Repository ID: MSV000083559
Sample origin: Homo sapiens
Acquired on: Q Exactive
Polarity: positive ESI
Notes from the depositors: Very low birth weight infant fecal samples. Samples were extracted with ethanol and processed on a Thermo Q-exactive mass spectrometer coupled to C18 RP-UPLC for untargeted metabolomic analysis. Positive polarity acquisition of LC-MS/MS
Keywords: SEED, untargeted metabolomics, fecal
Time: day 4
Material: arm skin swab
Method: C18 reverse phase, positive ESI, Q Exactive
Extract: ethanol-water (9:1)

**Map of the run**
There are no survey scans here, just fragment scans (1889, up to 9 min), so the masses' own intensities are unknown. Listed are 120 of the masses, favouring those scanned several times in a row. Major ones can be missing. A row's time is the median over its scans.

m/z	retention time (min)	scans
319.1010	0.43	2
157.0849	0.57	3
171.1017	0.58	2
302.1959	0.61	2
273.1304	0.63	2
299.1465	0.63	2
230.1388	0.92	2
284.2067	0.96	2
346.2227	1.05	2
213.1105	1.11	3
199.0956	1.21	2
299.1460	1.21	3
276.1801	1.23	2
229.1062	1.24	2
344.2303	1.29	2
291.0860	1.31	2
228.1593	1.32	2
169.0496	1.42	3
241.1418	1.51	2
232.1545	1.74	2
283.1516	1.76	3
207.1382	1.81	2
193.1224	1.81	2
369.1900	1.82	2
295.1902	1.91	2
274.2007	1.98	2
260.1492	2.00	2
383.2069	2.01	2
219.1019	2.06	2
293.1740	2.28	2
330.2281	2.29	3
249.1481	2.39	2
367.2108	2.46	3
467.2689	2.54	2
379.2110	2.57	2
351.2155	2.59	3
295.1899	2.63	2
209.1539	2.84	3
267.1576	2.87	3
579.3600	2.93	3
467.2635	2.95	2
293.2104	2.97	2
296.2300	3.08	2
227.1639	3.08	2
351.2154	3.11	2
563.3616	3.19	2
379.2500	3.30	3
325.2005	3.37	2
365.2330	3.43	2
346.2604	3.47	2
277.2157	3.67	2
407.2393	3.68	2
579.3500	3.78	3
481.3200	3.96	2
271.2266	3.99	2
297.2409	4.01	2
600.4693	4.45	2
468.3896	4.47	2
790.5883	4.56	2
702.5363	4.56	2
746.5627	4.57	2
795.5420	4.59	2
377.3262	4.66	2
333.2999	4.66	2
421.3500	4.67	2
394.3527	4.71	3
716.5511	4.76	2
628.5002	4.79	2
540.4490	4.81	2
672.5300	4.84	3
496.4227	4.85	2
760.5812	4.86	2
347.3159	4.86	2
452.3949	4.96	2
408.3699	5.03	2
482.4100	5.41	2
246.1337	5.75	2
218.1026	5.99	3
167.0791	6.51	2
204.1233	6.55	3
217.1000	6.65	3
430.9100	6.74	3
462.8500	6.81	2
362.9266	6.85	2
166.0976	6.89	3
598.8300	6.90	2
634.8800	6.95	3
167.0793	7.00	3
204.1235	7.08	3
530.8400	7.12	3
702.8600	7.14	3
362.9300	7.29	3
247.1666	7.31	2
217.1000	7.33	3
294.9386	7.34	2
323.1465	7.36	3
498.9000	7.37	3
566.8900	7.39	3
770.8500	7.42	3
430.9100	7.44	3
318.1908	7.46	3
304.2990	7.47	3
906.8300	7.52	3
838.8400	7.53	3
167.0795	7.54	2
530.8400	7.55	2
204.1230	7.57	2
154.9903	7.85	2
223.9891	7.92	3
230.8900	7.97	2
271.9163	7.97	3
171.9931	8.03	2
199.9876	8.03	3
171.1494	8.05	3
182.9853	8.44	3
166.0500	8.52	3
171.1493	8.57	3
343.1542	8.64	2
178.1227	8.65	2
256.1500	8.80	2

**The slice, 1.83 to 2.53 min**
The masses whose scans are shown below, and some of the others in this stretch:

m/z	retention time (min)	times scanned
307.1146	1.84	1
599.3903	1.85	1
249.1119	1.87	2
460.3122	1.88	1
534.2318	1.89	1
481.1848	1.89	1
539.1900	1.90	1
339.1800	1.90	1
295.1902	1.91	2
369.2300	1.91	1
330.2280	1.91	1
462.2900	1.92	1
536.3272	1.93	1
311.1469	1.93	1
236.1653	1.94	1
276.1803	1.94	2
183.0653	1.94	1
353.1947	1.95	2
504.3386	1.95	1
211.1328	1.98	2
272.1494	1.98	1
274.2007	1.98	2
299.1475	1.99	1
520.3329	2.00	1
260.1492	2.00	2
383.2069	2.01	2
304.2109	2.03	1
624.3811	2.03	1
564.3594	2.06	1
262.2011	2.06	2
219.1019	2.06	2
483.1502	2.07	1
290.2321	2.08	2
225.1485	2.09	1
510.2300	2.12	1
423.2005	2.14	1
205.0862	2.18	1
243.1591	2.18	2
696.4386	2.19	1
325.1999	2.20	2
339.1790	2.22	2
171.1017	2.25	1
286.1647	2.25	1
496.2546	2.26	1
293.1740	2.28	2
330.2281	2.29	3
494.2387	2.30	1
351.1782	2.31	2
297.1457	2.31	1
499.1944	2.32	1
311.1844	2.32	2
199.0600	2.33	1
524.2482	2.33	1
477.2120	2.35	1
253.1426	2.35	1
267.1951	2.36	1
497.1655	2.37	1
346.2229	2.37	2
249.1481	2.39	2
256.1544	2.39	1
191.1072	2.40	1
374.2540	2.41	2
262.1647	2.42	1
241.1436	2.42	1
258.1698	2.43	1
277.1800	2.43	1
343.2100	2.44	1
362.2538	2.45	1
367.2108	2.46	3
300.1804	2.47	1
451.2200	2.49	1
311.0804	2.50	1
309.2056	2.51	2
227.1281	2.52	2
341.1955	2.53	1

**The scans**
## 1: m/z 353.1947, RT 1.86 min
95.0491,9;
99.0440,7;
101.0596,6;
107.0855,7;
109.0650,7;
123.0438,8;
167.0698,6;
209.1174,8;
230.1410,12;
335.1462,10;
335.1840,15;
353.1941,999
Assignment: Precursor loses H2O to 335.1840. Ion formula probably C17H30NaO6+. This scan alone may not settle the call.

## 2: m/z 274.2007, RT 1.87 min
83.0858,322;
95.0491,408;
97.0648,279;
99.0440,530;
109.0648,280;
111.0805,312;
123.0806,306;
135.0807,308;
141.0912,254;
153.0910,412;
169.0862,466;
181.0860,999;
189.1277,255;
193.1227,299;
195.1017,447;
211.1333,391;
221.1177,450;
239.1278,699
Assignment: Assigned product ions: 211.1333 C12H19O3+, 99.0440 C5H7O2+, 95.0491 C6H7O+. Ion formula probably C14H28NO4+.

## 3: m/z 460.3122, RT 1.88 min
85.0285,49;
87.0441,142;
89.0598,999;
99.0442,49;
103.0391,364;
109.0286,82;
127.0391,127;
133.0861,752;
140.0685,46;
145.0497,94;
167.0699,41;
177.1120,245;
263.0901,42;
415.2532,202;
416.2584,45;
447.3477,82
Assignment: Precursor loses C2H7N to 415.2532. Fragments: 133.0861 C6H13O3+, 89.0598 C4H9O2+. Tentatively PEG-10EO, CCOCCOCCOCCOCCOCCOCCOCCOCCOCCO (C20H42O10, [M+NH4]+). Likely class: Organooxygen compounds.
Candidates for C20H42O10 [M+NH4]+, with the chance of each: PEG-10EO, CCOCCOCCOCCOCCOCCOCCOCCOCCOCCO, p=51%; something else, p=49%

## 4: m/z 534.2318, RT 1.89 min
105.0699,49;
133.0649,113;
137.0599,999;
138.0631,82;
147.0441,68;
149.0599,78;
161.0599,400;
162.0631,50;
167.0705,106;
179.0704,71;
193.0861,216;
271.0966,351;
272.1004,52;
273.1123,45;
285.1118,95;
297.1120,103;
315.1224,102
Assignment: Peaks explained: 271.0966 C16H15O4+, 193.0861 C11H13O3+, 161.0599 C10H9O2+, 137.0599 C8H9O2+. Ion C27H36NO10+, likely [M+NH4]+ of C27H32O10; structure open.
Candidates for C27H32O10 [M+NH4]+, with the chance of each: COc1cc(C(O)C(CO)Oc2ccc(C(O)C(CO)c3ccc(O)c(OC)c3)cc2OC)ccc1O, p=18%; something else, p=82%

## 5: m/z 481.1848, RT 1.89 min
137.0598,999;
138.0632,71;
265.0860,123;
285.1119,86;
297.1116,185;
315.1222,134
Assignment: Assigned ions: 315.1222 C18H19O5+, 297.1116 C18H17O4+, 285.1119 C17H17O4+, 265.0860 C17H13O3+, 137.0598 C8H9O2+. Ion formula probably C27H29O8+.

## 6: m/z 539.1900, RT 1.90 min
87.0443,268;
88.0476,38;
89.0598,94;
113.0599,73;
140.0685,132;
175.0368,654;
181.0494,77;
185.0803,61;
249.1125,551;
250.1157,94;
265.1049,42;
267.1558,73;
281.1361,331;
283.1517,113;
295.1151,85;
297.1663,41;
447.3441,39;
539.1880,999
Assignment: Appears at about the same time as scan 4, and together they fit one molecule, C27H32O10, as [M+NH4]+ there and [M+Na]+ here. So this ion is probably C27H32NaO10+.

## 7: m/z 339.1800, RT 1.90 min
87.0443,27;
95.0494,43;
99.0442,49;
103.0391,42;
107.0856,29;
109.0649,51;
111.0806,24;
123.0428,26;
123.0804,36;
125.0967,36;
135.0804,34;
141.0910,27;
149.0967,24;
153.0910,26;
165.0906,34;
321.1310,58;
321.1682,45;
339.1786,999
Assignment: Precursor loses H2O to 321.1682. Ion formula probably C18H27O6+. This scan alone may not settle the call.

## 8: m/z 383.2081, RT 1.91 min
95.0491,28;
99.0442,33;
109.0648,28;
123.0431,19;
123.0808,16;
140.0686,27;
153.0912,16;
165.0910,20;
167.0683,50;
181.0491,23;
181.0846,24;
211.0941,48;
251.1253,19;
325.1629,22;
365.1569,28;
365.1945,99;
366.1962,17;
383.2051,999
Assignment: Unknown.

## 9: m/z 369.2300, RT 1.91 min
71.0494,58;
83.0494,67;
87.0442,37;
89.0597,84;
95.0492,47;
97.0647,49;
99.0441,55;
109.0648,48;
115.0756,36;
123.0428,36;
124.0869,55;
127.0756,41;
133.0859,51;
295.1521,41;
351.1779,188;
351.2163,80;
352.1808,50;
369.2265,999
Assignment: Ion formula probably C20H33O6+. This scan alone may not settle the call.

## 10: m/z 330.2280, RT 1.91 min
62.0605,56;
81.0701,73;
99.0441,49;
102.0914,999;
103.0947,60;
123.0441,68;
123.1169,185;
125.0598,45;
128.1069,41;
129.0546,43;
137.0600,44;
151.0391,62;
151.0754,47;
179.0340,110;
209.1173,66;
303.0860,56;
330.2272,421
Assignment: Ion formula probably C17H32NO5+. This scan alone may not settle the call.

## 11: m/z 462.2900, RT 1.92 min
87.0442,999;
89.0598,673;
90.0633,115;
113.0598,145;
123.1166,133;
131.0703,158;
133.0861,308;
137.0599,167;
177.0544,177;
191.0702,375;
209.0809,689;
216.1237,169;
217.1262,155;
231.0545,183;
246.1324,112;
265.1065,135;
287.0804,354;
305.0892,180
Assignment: Ion C19H44NO11+, likely [M+NH4]+ of C19H40O11; structure open. This scan alone may not settle the call.
Candidates for C19H40O11 [M+NH4]+, with the chance of each: COC(O)COCCOCCOCCOCCOCCOCCOCCOCCO, p=30%; OCCOCCOCCOCCOCCOCCOCCOCCOCCOCO, p=10%; something else, p=60%

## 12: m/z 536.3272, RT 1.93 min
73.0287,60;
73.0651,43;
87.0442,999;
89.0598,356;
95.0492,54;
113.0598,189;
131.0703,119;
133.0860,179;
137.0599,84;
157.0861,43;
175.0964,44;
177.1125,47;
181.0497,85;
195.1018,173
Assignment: Ion C22H50NO13+, likely [M+NH4]+ of C22H46O13; structure open.

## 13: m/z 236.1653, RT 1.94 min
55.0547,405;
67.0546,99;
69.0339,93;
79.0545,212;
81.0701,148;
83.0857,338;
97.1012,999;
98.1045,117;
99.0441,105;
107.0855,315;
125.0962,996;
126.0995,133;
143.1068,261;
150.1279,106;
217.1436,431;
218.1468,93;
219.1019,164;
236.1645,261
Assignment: The ion is C14H22NO2+. This scan alone may not settle the call.

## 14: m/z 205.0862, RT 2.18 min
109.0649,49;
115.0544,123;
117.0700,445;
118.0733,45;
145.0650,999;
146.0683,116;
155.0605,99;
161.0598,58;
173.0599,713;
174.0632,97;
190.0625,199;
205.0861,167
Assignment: Peaks explained: 173.0599 C11H9O2+, 161.0598 C10H9O2+, 145.0650 C10H9O+, 117.0700 C9H9+, 115.0544 C9H7+, 109.0649 C7H9O+. The ion is C12H13O3+.

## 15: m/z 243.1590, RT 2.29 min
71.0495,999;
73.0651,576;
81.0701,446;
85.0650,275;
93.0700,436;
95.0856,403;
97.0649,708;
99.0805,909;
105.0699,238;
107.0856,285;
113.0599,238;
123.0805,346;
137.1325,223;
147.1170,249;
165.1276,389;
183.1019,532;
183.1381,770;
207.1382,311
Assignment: Fragments: 183.1381 C11H19O2+, 99.0805 C6H11O+, 71.0495 C4H7O+. Ion C13H23O4+, likely [M+H]+ of C13H22O4; structure open.

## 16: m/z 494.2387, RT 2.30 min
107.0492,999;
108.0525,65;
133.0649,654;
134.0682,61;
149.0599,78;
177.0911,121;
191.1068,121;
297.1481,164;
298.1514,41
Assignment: Assigned product ions: 297.1481 C19H21O3+, 133.0649 C9H9O+, 107.0492 C7H7O+. [M+NH4]+ of 1,7-bis(4-hydroxyphenyl)-5-[(2R,3R,4S,5S,6R)-3,4,5-trihydroxy-6-(hydroxymethyl)oxan-2-yl]oxyheptan-3-one (C25H32O9); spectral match. C(Cc1ccc(O)cc1)C(CC(=O)CCc1ccc(O)cc1)OC1OC(CO)C(O)C(O)C1O Stereochemistry is not determined. (Diarylheptanoids)

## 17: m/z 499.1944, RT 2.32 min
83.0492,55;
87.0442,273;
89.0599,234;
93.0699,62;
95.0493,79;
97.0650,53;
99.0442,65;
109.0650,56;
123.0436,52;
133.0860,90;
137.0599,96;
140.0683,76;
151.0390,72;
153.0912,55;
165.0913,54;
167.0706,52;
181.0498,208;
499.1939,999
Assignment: Elutes with scan 16, and together they fit one molecule, C25H32O9, as [M+NH4]+ there and [M+Na]+ here. The ion is then C25H32NaO9+.

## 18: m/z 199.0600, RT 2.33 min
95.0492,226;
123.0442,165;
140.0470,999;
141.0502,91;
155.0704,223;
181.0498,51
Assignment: Losses: H2O (water) to 181.0498, CO2 (carbon dioxide) to 155.0704. [M+H]+ of C9H10O5. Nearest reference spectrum Syringic acid, c1(C(=O)O)cc(OC)c(O)c(OC)c1; the fit is partial, so an isomer is as likely. (Benzene and substituted derivatives)

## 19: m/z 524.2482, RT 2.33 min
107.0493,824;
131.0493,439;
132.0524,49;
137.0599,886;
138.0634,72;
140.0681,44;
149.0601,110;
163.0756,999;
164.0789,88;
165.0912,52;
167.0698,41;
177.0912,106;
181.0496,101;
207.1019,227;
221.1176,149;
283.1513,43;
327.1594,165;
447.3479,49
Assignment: Fragment formulas: 327.1594 C20H23O4+, 207.1019 C12H15O3+, 163.0756 C10H11O2+, 137.0599 C8H9O2+, 131.0493 C9H7O+, 107.0493 C7H7O+. Ion C26H38NO10+, likely [M+NH4]+ of C26H34O10; structure open.

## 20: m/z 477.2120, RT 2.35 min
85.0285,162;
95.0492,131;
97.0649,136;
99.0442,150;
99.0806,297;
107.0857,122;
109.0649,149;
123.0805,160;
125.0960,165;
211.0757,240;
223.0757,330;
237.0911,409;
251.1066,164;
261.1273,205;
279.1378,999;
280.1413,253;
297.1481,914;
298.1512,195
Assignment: Fragments: 297.1481 C19H21O3+, 279.1378 C19H19O2+, 237.0911 C16H13O2+, 223.0757 C15H11O2+, 211.0757 C14H11O2+, 99.0806 C6H11O+. Ion C25H33O9+, likely [M+H]+ of C25H32O9; structure open.

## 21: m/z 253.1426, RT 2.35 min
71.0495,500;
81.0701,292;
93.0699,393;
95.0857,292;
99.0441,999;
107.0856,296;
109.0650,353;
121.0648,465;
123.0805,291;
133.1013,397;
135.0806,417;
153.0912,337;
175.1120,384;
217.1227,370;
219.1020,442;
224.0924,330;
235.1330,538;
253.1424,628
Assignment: Assigned product ions: 235.1330 C14H19O3+, 99.0441 C5H7O2+, 71.0495 C4H7O+. The ion is C14H21O4+.

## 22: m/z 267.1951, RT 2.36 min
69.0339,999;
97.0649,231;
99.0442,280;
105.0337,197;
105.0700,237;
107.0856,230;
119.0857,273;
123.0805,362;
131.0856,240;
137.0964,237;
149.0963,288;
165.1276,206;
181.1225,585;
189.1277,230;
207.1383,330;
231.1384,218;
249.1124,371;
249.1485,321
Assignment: Assigned product ions: 207.1383 C13H19O2+, 181.1225 C11H17O2+, 149.0963 C10H13O+, 119.0857 C9H11+, 99.0442 C5H7O2+, 69.0339 C4H5O+. The ion is C16H27O3+.

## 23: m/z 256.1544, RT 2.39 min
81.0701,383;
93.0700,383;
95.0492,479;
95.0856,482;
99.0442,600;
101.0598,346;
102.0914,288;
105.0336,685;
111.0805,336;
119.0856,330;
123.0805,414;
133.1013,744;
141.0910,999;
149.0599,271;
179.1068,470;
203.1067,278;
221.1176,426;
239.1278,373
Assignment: Assigned ions: 141.0910 C8H13O2+, 133.1013 C10H13+. The ion is C13H22NO4+.

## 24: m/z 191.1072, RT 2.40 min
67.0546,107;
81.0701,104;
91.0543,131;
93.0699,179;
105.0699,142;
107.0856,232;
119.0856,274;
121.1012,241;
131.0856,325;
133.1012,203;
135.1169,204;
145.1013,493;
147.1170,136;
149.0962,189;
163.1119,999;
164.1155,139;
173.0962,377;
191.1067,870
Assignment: Fragment formulas: 173.0962 C12H13O+, 163.1119 C11H15O+, 145.1013 C11H13+. The ion is C12H15O2+.

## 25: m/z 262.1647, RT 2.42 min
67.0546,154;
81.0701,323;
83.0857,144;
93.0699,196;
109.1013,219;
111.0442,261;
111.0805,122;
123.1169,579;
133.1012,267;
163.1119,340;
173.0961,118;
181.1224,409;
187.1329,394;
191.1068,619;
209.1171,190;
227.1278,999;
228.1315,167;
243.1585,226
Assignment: Fragment formulas: 227.1278 C12H19O4+, 191.1068 C12H15O2+, 187.1329 C10H19O3+, 181.1224 C11H17O2+, 163.1119 C11H15O+, 123.1169 C9H15+. Ion C12H24NO5+, likely [M+NH4]+ of C12H20O5; structure open.

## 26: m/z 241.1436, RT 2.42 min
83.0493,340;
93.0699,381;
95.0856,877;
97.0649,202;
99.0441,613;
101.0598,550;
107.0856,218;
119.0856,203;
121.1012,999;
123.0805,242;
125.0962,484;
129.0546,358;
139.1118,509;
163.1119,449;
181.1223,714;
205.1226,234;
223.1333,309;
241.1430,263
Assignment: Peaks explained: 181.1223 C11H17O2+, 121.1012 C9H13+, 99.0441 C5H7O2+, 95.0856 C7H11+. The ion is C13H21O4+.

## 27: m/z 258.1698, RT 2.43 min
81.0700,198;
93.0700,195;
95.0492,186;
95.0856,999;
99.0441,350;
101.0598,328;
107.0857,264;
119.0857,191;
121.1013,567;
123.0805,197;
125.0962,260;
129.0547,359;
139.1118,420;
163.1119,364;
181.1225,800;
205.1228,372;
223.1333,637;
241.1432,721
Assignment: Assigned ions: 181.1225 C11H17O2+, 95.0856 C7H11+. The ion is C13H24NO4+.

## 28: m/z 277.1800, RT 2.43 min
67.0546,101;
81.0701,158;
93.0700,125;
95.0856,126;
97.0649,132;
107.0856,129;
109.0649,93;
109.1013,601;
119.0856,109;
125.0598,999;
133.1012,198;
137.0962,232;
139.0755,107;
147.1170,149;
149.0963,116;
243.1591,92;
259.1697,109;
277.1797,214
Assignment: Fragment formulas: 125.0598 C7H9O2+, 109.1013 C8H13+. The ion is C17H25O3+.

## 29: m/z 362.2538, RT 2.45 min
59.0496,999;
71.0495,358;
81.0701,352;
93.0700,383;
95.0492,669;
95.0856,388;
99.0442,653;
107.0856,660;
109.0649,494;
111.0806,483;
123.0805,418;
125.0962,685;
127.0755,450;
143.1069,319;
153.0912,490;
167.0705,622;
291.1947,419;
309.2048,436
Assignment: Fragments: 95.0492 C6H7O+, 59.0496 C3H7O+. Ion C18H36NO6+, likely [M+NH4]+ of C18H32O6; structure open.
Candidates for C18H32O6 [M+NH4]+, with the chance of each: delta14-10-PhytoF, CCC(O)C=CC1OC(C(O)CCCCCCCC(=O)O)CC1O, p=6%; delta14-9-PhytoF, CCC(O)C=CC(O)C1CC(O)C(CCCCCCCC(=O)O)O1, p=5%; FA 18:2+4O, CCC(O)C1CC(O)C(C=CC(O)CCCCCCCC(=O)O)O1, p=4%; something else, p=85%

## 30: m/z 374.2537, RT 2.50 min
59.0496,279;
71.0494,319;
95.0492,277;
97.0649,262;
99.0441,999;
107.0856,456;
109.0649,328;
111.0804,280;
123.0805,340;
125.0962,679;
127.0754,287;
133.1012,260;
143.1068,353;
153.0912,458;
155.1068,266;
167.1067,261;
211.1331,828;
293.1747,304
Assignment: Assigned ions: 211.1331 C12H19O3+, 153.0912 C9H13O2+, 99.0441 C5H7O2+. Ion C19H36NO6+, likely [M+NH4]+ of C19H32O6; structure open.

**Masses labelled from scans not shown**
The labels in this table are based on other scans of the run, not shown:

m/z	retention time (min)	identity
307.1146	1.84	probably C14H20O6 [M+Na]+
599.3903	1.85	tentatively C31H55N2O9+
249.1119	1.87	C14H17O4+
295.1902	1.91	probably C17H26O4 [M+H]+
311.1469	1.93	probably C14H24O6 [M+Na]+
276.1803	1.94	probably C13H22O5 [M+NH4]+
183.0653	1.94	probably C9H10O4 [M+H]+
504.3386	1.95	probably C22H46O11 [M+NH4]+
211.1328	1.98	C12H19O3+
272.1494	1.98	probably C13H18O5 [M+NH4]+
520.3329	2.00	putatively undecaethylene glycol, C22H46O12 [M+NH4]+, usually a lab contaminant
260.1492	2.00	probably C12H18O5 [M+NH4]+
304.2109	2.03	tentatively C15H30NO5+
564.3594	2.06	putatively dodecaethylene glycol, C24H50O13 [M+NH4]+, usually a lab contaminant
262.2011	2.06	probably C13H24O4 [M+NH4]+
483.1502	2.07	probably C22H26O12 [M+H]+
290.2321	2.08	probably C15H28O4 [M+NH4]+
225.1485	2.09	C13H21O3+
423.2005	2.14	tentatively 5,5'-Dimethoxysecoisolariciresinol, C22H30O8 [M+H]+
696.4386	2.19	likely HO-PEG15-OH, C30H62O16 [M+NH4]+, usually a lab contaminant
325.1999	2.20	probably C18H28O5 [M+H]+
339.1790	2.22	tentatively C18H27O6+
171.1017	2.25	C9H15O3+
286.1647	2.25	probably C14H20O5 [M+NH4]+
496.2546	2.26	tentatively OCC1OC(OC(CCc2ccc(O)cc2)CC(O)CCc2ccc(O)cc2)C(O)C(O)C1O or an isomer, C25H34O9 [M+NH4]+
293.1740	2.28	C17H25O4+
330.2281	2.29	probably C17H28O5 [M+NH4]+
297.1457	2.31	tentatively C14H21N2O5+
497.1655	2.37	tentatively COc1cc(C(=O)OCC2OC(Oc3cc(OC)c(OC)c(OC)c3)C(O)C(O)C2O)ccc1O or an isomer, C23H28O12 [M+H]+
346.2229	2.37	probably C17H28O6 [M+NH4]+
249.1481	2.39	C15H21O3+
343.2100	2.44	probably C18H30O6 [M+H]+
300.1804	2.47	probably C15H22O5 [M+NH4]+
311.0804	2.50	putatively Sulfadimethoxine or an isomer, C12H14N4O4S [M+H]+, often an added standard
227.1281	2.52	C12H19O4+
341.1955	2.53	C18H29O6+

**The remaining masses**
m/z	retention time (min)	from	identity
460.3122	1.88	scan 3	tentatively PEG-10EO, C20H42O10 [M+NH4]+, usually a lab contaminant
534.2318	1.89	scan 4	probably C27H32O10 [M+NH4]+
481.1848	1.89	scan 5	tentatively C27H29O8+
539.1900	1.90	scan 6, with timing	probably [M+Na]+ of the molecule that gives 534.2318 (C27H32O10)
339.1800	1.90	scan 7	tentatively C18H27O6+
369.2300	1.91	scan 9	tentatively C20H33O6+
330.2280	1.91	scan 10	tentatively C17H32NO5+
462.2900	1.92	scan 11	probably C19H40O11 [M+NH4]+
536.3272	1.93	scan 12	probably C22H46O13 [M+NH4]+, in a PEG-type series, so probably a contaminant
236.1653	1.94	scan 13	probably C14H22NO2+
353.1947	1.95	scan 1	tentatively C17H30NaO6+
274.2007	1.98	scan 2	tentatively C14H28NO4+
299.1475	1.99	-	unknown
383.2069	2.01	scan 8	unknown
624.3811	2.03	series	probably a PEG-type polymer or detergent, one of a series with steps of C2H4O
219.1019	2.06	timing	probably [M+H-2H2O]+ of the molecule that gives 272.1494 (C13H18O5)
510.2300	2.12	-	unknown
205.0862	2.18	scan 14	C12H13O3+
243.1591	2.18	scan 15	probably C13H22O4 [M+H]+
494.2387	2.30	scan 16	putatively 1,7-bis(4-hydroxyphenyl)-5-[(2R,3R,4S,5S,6R)-3,4,5-trihydroxy-6-(hydroxymethyl)oxan-2-yl]oxyheptan-3-one or an isomer, C25H32O9 [M+NH4]+
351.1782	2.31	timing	probably [M+Na]+ of the molecule that gives 346.2229 (C17H28O6)
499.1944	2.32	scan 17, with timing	probably [M+Na]+ of the molecule that gives 494.2387 (C25H32O9)
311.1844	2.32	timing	probably [M+H-H2O]+ of the molecule that gives 346.2229 (C17H28O6)
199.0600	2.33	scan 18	tentatively Syringic acid or an isomer, C9H10O5 [M+H]+
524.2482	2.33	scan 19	probably C26H34O10 [M+NH4]+
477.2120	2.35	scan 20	probably C25H32O9 [M+H]+
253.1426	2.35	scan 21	C14H21O4+
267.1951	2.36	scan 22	C16H27O3+
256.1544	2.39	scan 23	C13H22NO4+
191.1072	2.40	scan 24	C12H15O2+
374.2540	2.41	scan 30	probably C19H32O6 [M+NH4]+
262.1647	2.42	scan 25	probably C12H20O5 [M+NH4]+
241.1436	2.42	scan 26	C13H21O4+
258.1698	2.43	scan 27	C13H24NO4+
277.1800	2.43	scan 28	C17H25O3+
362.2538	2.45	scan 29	probably C18H32O6 [M+NH4]+
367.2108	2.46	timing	probably [M+Na]+ of the molecule that gives 362.2538 (C18H32O6)
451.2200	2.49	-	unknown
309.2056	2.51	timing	probably [M+H-2H2O]+ of the molecule that gives 362.2538 (C18H32O6)

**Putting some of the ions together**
- At 1.89 min, 2 masses probably come from one molecule, C27H32O10: 534.2318 [M+NH4]+ and 539.1900 [M+Na]+.
- At 1.98 min, 2 masses probably come from one molecule, C13H18O5: 272.1494 [M+NH4]+ and 219.1019 [M+H-2H2O]+.
- At 2.30 min, 2 masses probably come from one molecule, putatively 1,7-bis(4-hydroxyphenyl)-5-[(2R,3R,4S,5S,6R)-3,4,5-trihydroxy-6-(hydroxymethyl)oxan-2-yl]oxyheptan-3-one or an isomer (C25H32O9): 494.2387 [M+NH4]+ and 499.1944 [M+Na]+.
- At 2.37 min, 3 masses probably come from one molecule, C17H28O6: 346.2229 [M+NH4]+, 351.1782 [M+Na]+ and 311.1844 [M+H-H2O]+.
- At 2.45 min, 3 masses probably come from one molecule, C18H32O6: 362.2538 [M+NH4]+, 367.2108 [M+Na]+ and 309.2056 [M+H-2H2O]+.